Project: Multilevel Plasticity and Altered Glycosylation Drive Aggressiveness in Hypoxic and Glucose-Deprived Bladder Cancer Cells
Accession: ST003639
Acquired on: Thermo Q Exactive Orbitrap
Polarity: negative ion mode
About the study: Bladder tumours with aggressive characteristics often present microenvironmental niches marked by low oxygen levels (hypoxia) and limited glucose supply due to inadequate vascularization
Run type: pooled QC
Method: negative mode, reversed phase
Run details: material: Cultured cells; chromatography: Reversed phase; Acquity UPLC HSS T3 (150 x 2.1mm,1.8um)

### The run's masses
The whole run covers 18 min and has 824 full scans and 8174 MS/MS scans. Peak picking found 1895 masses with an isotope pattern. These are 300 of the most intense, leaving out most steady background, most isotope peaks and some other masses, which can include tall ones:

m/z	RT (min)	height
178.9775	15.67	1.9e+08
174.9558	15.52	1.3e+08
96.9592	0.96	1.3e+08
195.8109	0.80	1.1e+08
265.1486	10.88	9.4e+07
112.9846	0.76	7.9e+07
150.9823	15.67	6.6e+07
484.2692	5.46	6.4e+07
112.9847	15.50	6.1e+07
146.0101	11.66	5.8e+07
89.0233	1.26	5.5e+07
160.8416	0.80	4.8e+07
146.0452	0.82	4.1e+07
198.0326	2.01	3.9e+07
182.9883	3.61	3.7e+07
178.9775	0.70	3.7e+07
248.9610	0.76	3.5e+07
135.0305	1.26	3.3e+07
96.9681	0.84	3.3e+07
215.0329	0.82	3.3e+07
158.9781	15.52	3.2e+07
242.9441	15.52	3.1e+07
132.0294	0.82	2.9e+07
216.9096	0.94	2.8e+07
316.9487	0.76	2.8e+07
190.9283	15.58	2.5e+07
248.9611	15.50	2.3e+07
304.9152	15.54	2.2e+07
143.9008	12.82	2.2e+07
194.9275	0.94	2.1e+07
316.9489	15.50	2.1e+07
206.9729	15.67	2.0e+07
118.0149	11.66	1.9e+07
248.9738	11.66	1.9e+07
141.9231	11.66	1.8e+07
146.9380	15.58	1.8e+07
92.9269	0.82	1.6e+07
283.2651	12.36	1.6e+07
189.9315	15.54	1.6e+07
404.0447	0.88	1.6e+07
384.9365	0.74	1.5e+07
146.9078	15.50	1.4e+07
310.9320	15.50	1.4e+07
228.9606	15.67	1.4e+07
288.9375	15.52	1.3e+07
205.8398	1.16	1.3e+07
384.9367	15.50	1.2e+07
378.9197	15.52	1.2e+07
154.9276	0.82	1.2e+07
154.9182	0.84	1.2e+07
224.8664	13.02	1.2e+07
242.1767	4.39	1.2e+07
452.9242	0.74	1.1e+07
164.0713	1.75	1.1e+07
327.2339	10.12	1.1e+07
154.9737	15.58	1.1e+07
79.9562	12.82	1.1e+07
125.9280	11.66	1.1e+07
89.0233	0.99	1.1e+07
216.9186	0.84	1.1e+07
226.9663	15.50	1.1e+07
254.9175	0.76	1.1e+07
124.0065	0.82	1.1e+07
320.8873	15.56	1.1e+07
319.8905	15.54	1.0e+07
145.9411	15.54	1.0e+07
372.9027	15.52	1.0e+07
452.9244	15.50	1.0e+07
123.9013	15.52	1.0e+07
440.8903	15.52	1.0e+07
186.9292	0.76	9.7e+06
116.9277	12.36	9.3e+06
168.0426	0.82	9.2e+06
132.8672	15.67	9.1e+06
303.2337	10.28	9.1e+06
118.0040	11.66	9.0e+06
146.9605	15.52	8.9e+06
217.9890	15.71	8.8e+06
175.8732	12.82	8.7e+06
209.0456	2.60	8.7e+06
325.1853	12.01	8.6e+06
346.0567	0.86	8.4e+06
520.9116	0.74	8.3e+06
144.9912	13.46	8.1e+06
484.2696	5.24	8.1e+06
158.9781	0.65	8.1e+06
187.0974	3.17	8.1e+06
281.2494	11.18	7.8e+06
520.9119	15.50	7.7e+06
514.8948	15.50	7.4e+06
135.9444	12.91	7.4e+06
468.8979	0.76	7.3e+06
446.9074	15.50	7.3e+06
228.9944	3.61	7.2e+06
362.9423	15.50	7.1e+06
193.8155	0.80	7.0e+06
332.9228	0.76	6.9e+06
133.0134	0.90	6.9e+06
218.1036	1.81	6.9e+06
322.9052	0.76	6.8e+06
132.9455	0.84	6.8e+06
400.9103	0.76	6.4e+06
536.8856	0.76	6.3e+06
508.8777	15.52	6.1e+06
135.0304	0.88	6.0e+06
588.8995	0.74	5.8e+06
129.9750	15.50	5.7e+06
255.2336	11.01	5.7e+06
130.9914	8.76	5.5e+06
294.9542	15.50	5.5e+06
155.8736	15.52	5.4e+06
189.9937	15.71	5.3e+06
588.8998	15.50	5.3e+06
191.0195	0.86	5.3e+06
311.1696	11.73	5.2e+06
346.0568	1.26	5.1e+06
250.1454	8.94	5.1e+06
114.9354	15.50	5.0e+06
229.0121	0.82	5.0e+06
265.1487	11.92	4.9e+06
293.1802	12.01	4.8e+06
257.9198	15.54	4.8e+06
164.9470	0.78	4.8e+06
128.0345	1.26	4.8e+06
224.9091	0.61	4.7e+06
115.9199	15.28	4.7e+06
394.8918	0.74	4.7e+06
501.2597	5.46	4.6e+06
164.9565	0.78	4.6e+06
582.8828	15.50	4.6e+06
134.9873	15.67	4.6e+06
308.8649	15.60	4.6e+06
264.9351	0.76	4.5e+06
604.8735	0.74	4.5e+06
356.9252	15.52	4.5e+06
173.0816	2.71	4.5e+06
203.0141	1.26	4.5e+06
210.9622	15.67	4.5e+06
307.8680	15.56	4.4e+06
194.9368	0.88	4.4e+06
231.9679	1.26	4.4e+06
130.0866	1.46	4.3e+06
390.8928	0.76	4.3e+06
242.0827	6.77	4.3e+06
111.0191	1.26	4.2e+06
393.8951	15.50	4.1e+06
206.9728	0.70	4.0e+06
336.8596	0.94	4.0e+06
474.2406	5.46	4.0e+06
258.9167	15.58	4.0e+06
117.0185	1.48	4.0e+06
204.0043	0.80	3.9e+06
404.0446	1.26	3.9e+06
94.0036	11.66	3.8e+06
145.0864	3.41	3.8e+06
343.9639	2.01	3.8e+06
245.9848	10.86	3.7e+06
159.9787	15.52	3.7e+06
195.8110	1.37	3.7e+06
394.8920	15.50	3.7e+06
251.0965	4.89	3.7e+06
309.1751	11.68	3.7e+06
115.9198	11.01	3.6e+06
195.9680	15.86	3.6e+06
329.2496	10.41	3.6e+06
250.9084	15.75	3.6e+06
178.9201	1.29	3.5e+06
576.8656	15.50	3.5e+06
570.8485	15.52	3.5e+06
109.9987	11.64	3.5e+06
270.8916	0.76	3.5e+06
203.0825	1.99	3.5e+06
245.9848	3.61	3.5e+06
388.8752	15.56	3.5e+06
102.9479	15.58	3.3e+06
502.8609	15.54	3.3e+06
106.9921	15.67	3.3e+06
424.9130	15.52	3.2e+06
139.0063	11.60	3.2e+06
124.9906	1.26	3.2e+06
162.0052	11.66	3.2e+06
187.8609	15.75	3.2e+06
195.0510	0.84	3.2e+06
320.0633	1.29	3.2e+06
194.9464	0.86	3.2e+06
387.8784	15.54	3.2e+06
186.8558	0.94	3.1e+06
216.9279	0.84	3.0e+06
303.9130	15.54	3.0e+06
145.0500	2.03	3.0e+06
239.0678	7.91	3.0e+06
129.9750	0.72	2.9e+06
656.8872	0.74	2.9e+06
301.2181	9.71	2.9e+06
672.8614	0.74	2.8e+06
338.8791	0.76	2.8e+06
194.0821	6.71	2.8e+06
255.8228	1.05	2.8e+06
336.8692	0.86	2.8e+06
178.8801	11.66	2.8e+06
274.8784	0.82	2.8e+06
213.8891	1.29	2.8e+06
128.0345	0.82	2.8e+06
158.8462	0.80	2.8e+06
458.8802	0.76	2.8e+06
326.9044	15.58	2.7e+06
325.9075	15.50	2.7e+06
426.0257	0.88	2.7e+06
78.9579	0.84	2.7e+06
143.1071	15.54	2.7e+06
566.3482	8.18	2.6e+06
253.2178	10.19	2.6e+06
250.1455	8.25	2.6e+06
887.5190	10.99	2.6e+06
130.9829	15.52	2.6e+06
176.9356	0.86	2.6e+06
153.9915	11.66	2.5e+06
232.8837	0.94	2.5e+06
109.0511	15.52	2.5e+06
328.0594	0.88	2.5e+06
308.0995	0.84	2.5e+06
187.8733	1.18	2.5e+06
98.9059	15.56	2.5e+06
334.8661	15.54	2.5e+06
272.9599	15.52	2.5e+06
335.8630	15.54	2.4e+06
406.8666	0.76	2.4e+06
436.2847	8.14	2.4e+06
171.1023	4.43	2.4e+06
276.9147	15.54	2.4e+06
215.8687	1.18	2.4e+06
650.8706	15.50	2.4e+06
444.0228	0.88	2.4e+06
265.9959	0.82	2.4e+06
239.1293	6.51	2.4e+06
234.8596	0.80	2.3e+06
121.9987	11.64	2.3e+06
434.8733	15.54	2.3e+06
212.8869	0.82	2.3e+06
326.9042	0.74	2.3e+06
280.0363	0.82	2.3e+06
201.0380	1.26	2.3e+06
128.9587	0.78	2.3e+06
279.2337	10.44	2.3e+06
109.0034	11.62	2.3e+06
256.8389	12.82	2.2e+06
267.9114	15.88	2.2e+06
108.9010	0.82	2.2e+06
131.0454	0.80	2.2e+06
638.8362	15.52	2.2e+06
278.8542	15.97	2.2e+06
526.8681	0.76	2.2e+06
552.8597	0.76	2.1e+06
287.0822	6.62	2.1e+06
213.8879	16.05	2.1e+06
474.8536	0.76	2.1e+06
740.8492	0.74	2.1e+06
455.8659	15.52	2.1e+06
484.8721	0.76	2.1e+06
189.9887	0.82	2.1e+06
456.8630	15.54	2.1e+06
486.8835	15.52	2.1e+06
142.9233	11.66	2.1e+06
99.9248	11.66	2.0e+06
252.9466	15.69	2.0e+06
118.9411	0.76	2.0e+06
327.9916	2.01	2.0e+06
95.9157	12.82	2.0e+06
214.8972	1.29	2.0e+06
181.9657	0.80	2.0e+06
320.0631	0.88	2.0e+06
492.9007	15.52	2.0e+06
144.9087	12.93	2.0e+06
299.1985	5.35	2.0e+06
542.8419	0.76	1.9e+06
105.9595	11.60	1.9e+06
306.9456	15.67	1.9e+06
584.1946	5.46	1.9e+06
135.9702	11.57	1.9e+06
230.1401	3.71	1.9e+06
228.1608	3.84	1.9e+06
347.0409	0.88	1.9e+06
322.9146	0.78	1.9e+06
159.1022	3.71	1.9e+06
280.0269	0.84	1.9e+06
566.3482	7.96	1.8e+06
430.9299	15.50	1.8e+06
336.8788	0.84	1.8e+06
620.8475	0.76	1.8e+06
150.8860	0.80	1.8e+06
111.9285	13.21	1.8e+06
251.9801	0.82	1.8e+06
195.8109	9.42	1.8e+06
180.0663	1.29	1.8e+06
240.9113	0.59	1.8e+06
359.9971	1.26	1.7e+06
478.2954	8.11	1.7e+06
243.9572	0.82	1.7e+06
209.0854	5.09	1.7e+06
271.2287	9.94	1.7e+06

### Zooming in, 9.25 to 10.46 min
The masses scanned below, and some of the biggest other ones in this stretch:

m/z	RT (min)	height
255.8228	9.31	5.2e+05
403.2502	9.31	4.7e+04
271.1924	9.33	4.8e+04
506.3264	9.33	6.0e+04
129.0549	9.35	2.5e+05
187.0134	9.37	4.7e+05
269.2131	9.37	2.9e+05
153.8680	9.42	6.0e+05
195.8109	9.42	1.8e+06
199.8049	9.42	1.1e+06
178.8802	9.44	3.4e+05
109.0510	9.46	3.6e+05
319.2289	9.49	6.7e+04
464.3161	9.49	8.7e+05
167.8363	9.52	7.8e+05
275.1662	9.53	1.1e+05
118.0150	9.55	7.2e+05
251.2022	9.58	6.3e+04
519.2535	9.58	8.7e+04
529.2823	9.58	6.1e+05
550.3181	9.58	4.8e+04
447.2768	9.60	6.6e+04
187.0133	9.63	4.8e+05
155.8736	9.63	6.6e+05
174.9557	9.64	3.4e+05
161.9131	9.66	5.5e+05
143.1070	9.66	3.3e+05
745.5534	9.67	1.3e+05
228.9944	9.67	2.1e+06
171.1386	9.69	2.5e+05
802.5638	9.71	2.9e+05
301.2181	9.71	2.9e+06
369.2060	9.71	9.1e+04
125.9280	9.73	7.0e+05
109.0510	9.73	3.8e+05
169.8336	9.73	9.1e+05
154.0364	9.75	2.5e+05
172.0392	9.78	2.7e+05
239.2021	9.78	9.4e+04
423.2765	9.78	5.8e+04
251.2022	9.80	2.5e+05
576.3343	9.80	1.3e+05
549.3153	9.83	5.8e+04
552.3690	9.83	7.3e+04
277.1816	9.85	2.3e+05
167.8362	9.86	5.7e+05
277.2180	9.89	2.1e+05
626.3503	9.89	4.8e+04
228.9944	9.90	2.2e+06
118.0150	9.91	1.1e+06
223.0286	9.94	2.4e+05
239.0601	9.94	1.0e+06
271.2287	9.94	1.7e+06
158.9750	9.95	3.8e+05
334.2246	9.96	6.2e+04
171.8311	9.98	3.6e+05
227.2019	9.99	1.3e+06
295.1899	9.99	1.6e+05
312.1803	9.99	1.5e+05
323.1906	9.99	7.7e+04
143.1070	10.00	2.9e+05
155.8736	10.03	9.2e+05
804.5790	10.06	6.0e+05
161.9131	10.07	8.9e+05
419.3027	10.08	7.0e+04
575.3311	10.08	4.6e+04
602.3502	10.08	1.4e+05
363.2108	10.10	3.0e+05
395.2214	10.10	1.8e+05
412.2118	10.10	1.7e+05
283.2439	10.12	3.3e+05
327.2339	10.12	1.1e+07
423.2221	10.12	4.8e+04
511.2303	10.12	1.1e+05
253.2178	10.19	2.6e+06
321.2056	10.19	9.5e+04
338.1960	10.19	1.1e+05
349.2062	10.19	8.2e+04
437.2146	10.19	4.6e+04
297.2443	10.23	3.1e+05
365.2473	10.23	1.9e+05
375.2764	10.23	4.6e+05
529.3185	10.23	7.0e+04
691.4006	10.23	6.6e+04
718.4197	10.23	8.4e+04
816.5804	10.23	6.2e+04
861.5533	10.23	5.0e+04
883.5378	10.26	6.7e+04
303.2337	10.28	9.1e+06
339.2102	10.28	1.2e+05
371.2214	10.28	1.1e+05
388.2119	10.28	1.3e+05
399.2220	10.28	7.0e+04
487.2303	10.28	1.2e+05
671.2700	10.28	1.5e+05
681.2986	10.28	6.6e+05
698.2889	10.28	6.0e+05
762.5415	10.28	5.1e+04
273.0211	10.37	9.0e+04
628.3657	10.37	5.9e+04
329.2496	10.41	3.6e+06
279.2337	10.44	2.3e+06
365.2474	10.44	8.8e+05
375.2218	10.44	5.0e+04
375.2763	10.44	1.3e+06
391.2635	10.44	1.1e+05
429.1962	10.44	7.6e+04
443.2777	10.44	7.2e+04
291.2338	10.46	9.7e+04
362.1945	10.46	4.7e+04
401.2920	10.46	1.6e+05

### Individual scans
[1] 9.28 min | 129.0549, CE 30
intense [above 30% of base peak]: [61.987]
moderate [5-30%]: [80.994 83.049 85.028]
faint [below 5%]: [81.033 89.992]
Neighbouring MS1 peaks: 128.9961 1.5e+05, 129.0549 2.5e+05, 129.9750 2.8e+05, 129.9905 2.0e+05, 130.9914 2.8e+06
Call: Tentative composition C6H9O3-. Some main peaks are unassigned, so the spectrum may be mixed. The spectrum may be mixed.

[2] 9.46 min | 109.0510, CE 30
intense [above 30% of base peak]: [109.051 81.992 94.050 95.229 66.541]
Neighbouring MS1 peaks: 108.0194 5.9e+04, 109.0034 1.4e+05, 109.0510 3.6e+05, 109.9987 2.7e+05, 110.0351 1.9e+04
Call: Tentative composition C3H9O4-. A better scan would help confirm this. Some main peaks are unassigned, so the spectrum may be mixed.

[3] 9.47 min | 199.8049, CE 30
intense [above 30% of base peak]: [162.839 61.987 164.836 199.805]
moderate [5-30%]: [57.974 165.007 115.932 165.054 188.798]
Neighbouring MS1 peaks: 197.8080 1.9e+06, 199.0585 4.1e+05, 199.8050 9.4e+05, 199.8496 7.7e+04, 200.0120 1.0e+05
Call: Reads as inorganic or metal-containing ion. A better scan would help confirm this.

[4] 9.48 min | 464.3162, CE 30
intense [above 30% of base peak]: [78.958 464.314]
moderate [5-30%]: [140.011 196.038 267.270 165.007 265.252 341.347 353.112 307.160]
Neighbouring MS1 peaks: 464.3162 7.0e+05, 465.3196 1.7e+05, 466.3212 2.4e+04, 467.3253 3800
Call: The ion is C23H47NO6P-. A better scan would help confirm this.

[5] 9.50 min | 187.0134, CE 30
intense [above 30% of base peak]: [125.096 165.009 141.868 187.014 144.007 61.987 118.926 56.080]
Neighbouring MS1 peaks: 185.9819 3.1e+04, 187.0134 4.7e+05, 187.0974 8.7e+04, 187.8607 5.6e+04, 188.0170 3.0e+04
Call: Reads as inorganic or metal-containing ion. A better scan would help confirm this.

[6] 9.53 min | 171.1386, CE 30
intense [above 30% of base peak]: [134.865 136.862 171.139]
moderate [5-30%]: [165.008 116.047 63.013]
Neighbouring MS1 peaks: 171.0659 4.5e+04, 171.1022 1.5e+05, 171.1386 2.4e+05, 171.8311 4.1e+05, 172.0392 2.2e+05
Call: Tentative composition C10H19O2-. A better scan would help confirm this. Some main peaks are unassigned, so the spectrum may be mixed. The spectrum may be mixed.

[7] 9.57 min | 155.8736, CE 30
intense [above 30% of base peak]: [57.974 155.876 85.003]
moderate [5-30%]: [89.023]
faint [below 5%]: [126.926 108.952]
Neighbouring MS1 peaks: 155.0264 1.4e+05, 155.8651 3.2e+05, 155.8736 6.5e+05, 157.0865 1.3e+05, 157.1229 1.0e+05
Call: Reads as inorganic or metal-containing ion.

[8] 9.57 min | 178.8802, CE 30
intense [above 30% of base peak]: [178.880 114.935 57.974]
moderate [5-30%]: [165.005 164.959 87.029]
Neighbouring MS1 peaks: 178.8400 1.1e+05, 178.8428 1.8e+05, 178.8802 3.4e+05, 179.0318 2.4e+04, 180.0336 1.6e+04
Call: Reads as inorganic or metal-containing ion. The spectrum may be mixed.

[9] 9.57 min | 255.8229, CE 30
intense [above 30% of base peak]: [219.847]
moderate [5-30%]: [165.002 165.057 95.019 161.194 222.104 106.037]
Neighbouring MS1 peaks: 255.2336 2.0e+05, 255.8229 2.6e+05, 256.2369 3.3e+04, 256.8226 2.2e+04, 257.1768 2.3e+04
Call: Reads as inorganic or metal-containing ion. A better scan would help confirm this. The spectrum may be mixed.

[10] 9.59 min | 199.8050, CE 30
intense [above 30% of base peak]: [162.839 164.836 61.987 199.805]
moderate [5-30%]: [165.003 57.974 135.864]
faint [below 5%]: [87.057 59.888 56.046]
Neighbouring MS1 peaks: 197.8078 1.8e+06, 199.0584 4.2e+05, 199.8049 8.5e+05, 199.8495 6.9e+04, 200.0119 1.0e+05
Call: Reads as inorganic or metal-containing ion. A better scan would help confirm this. The spectrum may be mixed.

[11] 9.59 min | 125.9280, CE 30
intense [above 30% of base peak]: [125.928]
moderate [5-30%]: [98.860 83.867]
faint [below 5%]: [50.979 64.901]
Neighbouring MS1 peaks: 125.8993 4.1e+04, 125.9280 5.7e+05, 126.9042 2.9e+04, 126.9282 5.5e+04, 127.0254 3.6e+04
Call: Reads as inorganic or metal-containing ion.

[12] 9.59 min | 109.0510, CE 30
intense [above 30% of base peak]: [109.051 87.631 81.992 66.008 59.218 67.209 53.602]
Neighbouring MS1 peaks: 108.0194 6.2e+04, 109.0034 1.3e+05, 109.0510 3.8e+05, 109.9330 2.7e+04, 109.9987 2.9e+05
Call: Tentative composition C3H9O4-. A better scan would help confirm this. Some main peaks are unassigned, so the spectrum may be mixed.

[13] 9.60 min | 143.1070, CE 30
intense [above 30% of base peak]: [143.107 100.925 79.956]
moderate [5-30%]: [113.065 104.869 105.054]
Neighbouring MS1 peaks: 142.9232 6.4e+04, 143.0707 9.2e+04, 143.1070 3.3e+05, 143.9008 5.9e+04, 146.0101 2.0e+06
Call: Reads as inorganic or metal-containing ion. A better scan would help confirm this.

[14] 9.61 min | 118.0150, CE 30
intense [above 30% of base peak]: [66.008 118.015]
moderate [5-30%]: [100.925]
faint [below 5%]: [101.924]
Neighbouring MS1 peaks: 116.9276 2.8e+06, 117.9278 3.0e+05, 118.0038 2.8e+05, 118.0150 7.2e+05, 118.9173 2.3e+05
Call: The ion is C3H4NO4-. A better scan would help confirm this.

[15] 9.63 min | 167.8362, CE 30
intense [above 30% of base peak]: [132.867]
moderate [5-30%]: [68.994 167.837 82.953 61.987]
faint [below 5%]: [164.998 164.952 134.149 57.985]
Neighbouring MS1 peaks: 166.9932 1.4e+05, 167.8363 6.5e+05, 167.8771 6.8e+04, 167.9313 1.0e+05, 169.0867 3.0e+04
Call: Reads as inorganic or metal-containing ion.

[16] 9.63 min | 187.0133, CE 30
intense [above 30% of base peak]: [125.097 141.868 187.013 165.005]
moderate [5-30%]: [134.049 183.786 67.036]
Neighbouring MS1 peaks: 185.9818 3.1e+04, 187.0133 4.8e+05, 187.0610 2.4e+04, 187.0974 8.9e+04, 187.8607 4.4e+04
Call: Reads as inorganic or metal-containing ion. A better scan would help confirm this.

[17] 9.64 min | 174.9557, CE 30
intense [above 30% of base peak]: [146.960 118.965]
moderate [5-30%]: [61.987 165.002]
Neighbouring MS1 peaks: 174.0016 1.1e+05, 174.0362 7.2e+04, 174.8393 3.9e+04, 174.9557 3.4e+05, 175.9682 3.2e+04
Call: Reads as inorganic or metal-containing ion.

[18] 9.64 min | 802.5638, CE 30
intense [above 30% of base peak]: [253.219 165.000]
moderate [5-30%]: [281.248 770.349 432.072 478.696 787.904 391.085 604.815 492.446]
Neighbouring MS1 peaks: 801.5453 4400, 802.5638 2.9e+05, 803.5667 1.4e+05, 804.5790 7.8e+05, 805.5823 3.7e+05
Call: The ion is C43H81NO10P-. A better scan would help confirm this.

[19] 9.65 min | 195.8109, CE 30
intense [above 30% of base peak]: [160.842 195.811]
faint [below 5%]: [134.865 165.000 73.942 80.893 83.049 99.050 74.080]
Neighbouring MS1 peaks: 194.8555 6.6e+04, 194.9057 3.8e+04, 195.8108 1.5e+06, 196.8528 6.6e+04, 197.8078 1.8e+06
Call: Reads as inorganic or metal-containing ion.

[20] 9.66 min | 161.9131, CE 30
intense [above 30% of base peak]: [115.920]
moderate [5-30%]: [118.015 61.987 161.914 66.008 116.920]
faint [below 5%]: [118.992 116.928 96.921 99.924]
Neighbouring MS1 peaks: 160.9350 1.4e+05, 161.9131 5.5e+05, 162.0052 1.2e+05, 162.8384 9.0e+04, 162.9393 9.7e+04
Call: Reads as inorganic or metal-containing ion.

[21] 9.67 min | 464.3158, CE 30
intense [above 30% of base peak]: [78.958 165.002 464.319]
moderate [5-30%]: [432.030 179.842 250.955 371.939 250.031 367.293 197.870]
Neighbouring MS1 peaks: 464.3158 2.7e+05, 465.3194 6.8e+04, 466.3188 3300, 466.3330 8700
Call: Tentative composition C23H47NO6P-. A better scan would help confirm this.

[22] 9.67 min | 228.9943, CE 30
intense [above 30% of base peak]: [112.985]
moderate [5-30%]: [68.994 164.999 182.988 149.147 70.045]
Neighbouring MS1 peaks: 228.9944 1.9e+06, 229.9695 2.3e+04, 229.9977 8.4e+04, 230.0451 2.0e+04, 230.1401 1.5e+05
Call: The ion is C4H3F6O4-. Another ion of the same compound would help confirm this.

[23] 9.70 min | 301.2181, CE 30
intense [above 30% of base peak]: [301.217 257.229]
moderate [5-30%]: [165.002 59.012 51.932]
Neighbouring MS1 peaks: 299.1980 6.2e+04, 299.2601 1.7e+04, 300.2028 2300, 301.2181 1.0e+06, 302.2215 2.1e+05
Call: Tentatively the lipid FA 20:5 (C20H30O2, [M-H]-).

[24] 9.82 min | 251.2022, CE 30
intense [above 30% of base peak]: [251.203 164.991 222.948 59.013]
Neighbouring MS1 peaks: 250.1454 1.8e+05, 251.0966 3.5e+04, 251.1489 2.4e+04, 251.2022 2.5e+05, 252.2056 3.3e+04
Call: Tentative composition C16H27O2-.

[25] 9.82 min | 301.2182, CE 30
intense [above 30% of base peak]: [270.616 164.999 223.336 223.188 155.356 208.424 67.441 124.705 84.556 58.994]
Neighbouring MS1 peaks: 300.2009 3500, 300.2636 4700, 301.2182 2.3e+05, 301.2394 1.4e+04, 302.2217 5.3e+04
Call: The ion is C20H29O2-. A better scan would help confirm this. Some main peaks are unassigned, so the spectrum may be mixed.

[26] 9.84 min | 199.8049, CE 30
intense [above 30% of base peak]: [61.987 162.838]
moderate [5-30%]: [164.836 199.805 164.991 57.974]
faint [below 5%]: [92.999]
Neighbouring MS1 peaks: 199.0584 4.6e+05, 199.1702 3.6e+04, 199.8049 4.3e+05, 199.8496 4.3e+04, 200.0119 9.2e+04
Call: Reads as inorganic or metal-containing ion. The spectrum may be mixed.

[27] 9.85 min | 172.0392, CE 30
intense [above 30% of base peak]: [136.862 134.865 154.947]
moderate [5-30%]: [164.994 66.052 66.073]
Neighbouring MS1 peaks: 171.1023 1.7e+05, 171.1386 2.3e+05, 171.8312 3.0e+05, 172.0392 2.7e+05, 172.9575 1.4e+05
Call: Reads as inorganic or metal-containing ion. The spectrum may be mixed.

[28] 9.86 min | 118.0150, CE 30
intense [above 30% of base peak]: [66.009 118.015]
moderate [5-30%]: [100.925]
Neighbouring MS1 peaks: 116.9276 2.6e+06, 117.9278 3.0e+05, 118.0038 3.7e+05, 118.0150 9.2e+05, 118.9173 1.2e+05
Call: Tentative composition C3H4NO4-. A better scan would help confirm this.

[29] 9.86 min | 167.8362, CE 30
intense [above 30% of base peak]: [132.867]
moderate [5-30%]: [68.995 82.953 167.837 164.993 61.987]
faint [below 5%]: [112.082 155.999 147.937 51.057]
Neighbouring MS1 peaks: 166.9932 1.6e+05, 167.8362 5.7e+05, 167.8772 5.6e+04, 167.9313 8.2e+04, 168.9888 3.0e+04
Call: Reads as inorganic or metal-containing ion.

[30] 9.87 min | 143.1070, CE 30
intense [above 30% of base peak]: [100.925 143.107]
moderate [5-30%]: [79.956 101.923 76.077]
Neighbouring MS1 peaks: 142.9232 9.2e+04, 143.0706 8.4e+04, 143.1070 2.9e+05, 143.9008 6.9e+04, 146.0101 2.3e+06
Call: Reads as inorganic or metal-containing ion. A better scan would help confirm this. The spectrum may be mixed.

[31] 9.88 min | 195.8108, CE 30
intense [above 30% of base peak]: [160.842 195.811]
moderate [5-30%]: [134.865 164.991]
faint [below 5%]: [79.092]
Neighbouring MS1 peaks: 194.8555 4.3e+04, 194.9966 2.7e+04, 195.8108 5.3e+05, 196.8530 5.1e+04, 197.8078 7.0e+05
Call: Reads as inorganic or metal-containing ion.

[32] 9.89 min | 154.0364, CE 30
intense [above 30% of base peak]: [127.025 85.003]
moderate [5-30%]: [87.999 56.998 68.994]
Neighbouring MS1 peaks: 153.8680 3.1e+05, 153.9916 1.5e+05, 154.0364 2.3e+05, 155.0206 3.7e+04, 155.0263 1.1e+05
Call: Precursor loses HCN to 127.025. The spectrum may be mixed.

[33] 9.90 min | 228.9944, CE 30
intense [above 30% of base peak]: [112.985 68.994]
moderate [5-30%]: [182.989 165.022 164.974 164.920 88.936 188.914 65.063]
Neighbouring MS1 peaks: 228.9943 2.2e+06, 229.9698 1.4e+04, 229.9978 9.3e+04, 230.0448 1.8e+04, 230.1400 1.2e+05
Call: The ion is C4H3F6O4-. Another ion of the same compound would help confirm this.

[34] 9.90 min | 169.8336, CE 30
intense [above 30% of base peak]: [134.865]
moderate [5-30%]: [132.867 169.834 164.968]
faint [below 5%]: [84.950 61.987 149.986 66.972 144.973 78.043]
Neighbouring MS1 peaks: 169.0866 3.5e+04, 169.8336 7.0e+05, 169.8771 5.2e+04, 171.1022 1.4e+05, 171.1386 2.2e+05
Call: Reads as inorganic or metal-containing ion.

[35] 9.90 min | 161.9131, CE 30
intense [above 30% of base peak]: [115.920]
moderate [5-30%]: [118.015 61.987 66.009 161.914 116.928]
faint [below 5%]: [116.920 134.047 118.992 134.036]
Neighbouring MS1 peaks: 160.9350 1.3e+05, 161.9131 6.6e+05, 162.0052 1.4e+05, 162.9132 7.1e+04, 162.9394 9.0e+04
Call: Reads as inorganic or metal-containing ion.

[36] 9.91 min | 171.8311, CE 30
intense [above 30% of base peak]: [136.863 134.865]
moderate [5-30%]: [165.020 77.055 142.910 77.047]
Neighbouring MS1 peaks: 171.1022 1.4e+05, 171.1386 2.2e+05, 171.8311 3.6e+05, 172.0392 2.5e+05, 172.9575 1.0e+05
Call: Reads as inorganic or metal-containing ion. The spectrum may be mixed.

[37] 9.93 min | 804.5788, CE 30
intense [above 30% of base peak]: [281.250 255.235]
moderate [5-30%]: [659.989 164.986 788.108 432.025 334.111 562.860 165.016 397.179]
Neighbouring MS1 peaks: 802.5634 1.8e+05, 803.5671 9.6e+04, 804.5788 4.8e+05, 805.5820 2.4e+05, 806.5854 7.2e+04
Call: Tentatively the lipid PC 34:1 (C42H82NO8P, [M+HCOO]-).

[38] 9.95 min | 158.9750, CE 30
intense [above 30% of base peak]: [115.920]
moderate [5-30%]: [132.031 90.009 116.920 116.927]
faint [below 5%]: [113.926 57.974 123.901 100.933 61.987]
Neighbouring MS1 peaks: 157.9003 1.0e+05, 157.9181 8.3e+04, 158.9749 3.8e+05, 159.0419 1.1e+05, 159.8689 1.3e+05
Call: Reads as inorganic or metal-containing ion.

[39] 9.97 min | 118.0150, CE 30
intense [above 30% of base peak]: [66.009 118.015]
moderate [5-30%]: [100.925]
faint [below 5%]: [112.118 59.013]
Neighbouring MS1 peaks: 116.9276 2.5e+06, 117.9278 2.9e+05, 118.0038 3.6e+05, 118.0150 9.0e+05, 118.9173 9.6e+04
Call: The ion is C3H4NO4-. A better scan would help confirm this.

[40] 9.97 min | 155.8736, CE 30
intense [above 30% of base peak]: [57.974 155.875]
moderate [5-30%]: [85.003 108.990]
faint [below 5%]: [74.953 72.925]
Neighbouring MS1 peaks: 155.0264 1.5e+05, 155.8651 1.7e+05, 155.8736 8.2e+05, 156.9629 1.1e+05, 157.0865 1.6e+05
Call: Reads as inorganic or metal-containing ion. A better scan would help confirm this.

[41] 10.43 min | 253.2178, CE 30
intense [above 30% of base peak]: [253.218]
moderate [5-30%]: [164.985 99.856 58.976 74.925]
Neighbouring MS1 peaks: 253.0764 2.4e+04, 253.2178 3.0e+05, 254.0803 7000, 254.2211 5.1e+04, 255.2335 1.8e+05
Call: Tentative composition C16H29O2-.

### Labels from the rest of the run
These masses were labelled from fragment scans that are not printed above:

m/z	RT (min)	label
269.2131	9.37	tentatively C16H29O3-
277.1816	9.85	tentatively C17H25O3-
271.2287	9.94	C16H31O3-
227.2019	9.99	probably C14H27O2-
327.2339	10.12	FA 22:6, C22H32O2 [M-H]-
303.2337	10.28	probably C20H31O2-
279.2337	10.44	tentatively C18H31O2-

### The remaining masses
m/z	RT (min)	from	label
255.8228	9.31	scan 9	probably an inorganic or metal-containing ion
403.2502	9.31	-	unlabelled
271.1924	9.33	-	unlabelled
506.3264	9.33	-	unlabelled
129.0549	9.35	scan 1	tentatively C6H9O3- (the spectrum may be mixed)
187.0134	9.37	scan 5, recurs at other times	probably an inorganic or metal-containing ion (perhaps background, or a peak's tail)
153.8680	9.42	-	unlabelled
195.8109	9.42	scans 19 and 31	probably an inorganic or metal-containing ion
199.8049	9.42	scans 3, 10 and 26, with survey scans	probably an isotope peak of 197.8079
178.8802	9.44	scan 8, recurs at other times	probably an inorganic or metal-containing ion (perhaps background, or a peak's tail)
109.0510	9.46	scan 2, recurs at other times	tentatively C3H9O4- (the spectrum may be mixed) (perhaps background, or a peak's tail)
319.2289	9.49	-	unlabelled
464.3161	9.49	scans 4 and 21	probably C23H47NO6P-
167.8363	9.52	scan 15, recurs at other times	probably an inorganic or metal-containing ion (perhaps background, or a peak's tail)
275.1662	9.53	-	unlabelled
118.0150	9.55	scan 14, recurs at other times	probably C3H4NO4- (perhaps background, or a peak's tail)
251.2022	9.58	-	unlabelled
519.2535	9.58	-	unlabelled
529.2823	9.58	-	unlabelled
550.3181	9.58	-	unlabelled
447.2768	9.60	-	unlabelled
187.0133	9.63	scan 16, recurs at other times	probably an inorganic or metal-containing ion (perhaps background, or a peak's tail)
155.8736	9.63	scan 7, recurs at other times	probably an inorganic or metal-containing ion (perhaps background, or a peak's tail)
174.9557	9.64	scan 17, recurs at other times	probably an inorganic or metal-containing ion (perhaps background, or a peak's tail)
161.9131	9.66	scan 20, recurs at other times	probably an inorganic or metal-containing ion (perhaps background, or a peak's tail)
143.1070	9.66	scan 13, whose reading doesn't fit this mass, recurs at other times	unlabelled (perhaps background, or a peak's tail)
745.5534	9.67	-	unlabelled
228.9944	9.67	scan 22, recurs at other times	probably C4H3F6O4- (perhaps background, or a peak's tail)
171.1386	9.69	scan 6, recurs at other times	tentatively C10H19O2- (the spectrum may be mixed) (perhaps background, or a peak's tail)
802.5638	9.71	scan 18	probably C43H81NO10P-
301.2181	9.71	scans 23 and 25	tentatively FA 20:5, C20H30O2 [M-H]-
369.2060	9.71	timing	probably [M-H+HCOONa]- of the molecule that gives 301.2181 (tentatively FA 20:5)
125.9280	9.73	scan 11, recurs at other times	probably an inorganic or metal-containing ion (perhaps background, or a peak's tail)
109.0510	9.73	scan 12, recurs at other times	tentatively C3H9O4- (the spectrum may be mixed) (perhaps background, or a peak's tail)
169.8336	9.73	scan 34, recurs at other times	probably an inorganic or metal-containing ion (perhaps background, or a peak's tail)
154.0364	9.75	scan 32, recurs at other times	unlabelled (perhaps background, or a peak's tail)
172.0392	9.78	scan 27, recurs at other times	probably an inorganic or metal-containing ion (perhaps background, or a peak's tail)
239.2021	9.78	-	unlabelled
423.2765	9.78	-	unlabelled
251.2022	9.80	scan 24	tentatively C16H27O2-
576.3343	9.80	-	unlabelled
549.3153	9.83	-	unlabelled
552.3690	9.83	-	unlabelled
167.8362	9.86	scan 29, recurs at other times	probably an inorganic or metal-containing ion (perhaps background, or a peak's tail)
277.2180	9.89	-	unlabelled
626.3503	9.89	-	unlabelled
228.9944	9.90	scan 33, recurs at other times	probably C4H3F6O4- (perhaps background, or a peak's tail)
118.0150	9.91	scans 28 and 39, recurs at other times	tentatively C3H4NO4- (perhaps background, or a peak's tail)
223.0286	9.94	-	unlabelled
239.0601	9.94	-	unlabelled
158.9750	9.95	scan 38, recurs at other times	probably an inorganic or metal-containing ion (perhaps background, or a peak's tail)
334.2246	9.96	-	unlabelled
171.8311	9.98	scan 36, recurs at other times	probably an inorganic or metal-containing ion (perhaps background, or a peak's tail)
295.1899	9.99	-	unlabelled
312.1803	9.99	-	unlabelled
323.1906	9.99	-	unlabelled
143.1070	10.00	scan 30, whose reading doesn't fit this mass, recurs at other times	unlabelled (perhaps background, or a peak's tail)
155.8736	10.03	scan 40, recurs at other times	probably an inorganic or metal-containing ion (perhaps background, or a peak's tail)
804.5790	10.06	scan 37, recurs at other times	tentatively PC 34:1, C42H82NO8P [M+HCOO]- (perhaps background, or a peak's tail)
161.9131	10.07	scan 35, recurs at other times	probably an inorganic or metal-containing ion (perhaps background, or a peak's tail)
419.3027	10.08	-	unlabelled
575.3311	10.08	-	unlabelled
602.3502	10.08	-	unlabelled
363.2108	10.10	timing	probably [M+Cl]- of the molecule that gives 327.2339 (FA 22:6)
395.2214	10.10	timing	probably [M-H+HCOONa]- of the molecule that gives 327.2339 (FA 22:6)
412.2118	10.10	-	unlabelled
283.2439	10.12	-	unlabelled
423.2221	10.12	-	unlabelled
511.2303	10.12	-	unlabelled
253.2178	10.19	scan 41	tentatively C16H29O2-
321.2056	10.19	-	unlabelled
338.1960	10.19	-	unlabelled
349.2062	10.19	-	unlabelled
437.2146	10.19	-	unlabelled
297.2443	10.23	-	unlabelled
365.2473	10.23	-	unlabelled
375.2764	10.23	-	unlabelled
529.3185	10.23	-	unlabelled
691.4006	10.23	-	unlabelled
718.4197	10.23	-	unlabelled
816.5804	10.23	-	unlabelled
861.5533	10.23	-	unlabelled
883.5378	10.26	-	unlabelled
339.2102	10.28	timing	probably [M+Cl]- of the molecule that gives 303.2337 (C20H32O2)
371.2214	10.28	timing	probably [M-H+HCOONa]- of the molecule that gives 303.2337 (C20H32O2)
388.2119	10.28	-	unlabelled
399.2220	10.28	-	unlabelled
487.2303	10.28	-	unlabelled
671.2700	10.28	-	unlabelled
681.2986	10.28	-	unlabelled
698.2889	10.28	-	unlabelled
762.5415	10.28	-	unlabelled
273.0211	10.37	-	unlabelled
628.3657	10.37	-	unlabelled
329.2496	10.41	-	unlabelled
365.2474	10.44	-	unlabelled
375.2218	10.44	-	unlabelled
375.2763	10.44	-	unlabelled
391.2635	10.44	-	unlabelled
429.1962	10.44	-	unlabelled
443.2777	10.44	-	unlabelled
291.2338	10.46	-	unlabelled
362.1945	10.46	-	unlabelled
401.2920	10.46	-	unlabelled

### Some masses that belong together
- At 9.71 min, 2 masses probably come from one molecule, tentatively FA 20:5 (C20H30O2): 301.2181 [M-H]- and 369.2060 [M-H+HCOONa]-.
- At 10.12 min, 3 masses probably come from one molecule, FA 22:6 (C22H32O2): 327.2339 [M-H]-, 363.2108 [M+Cl]- and 395.2214 [M-H+HCOONa]-.
- At 10.28 min, 3 masses probably come from one molecule, C20H32O2: 303.2337 [M-H]-, 339.2102 [M+Cl]- and 371.2214 [M-H+HCOONa]-.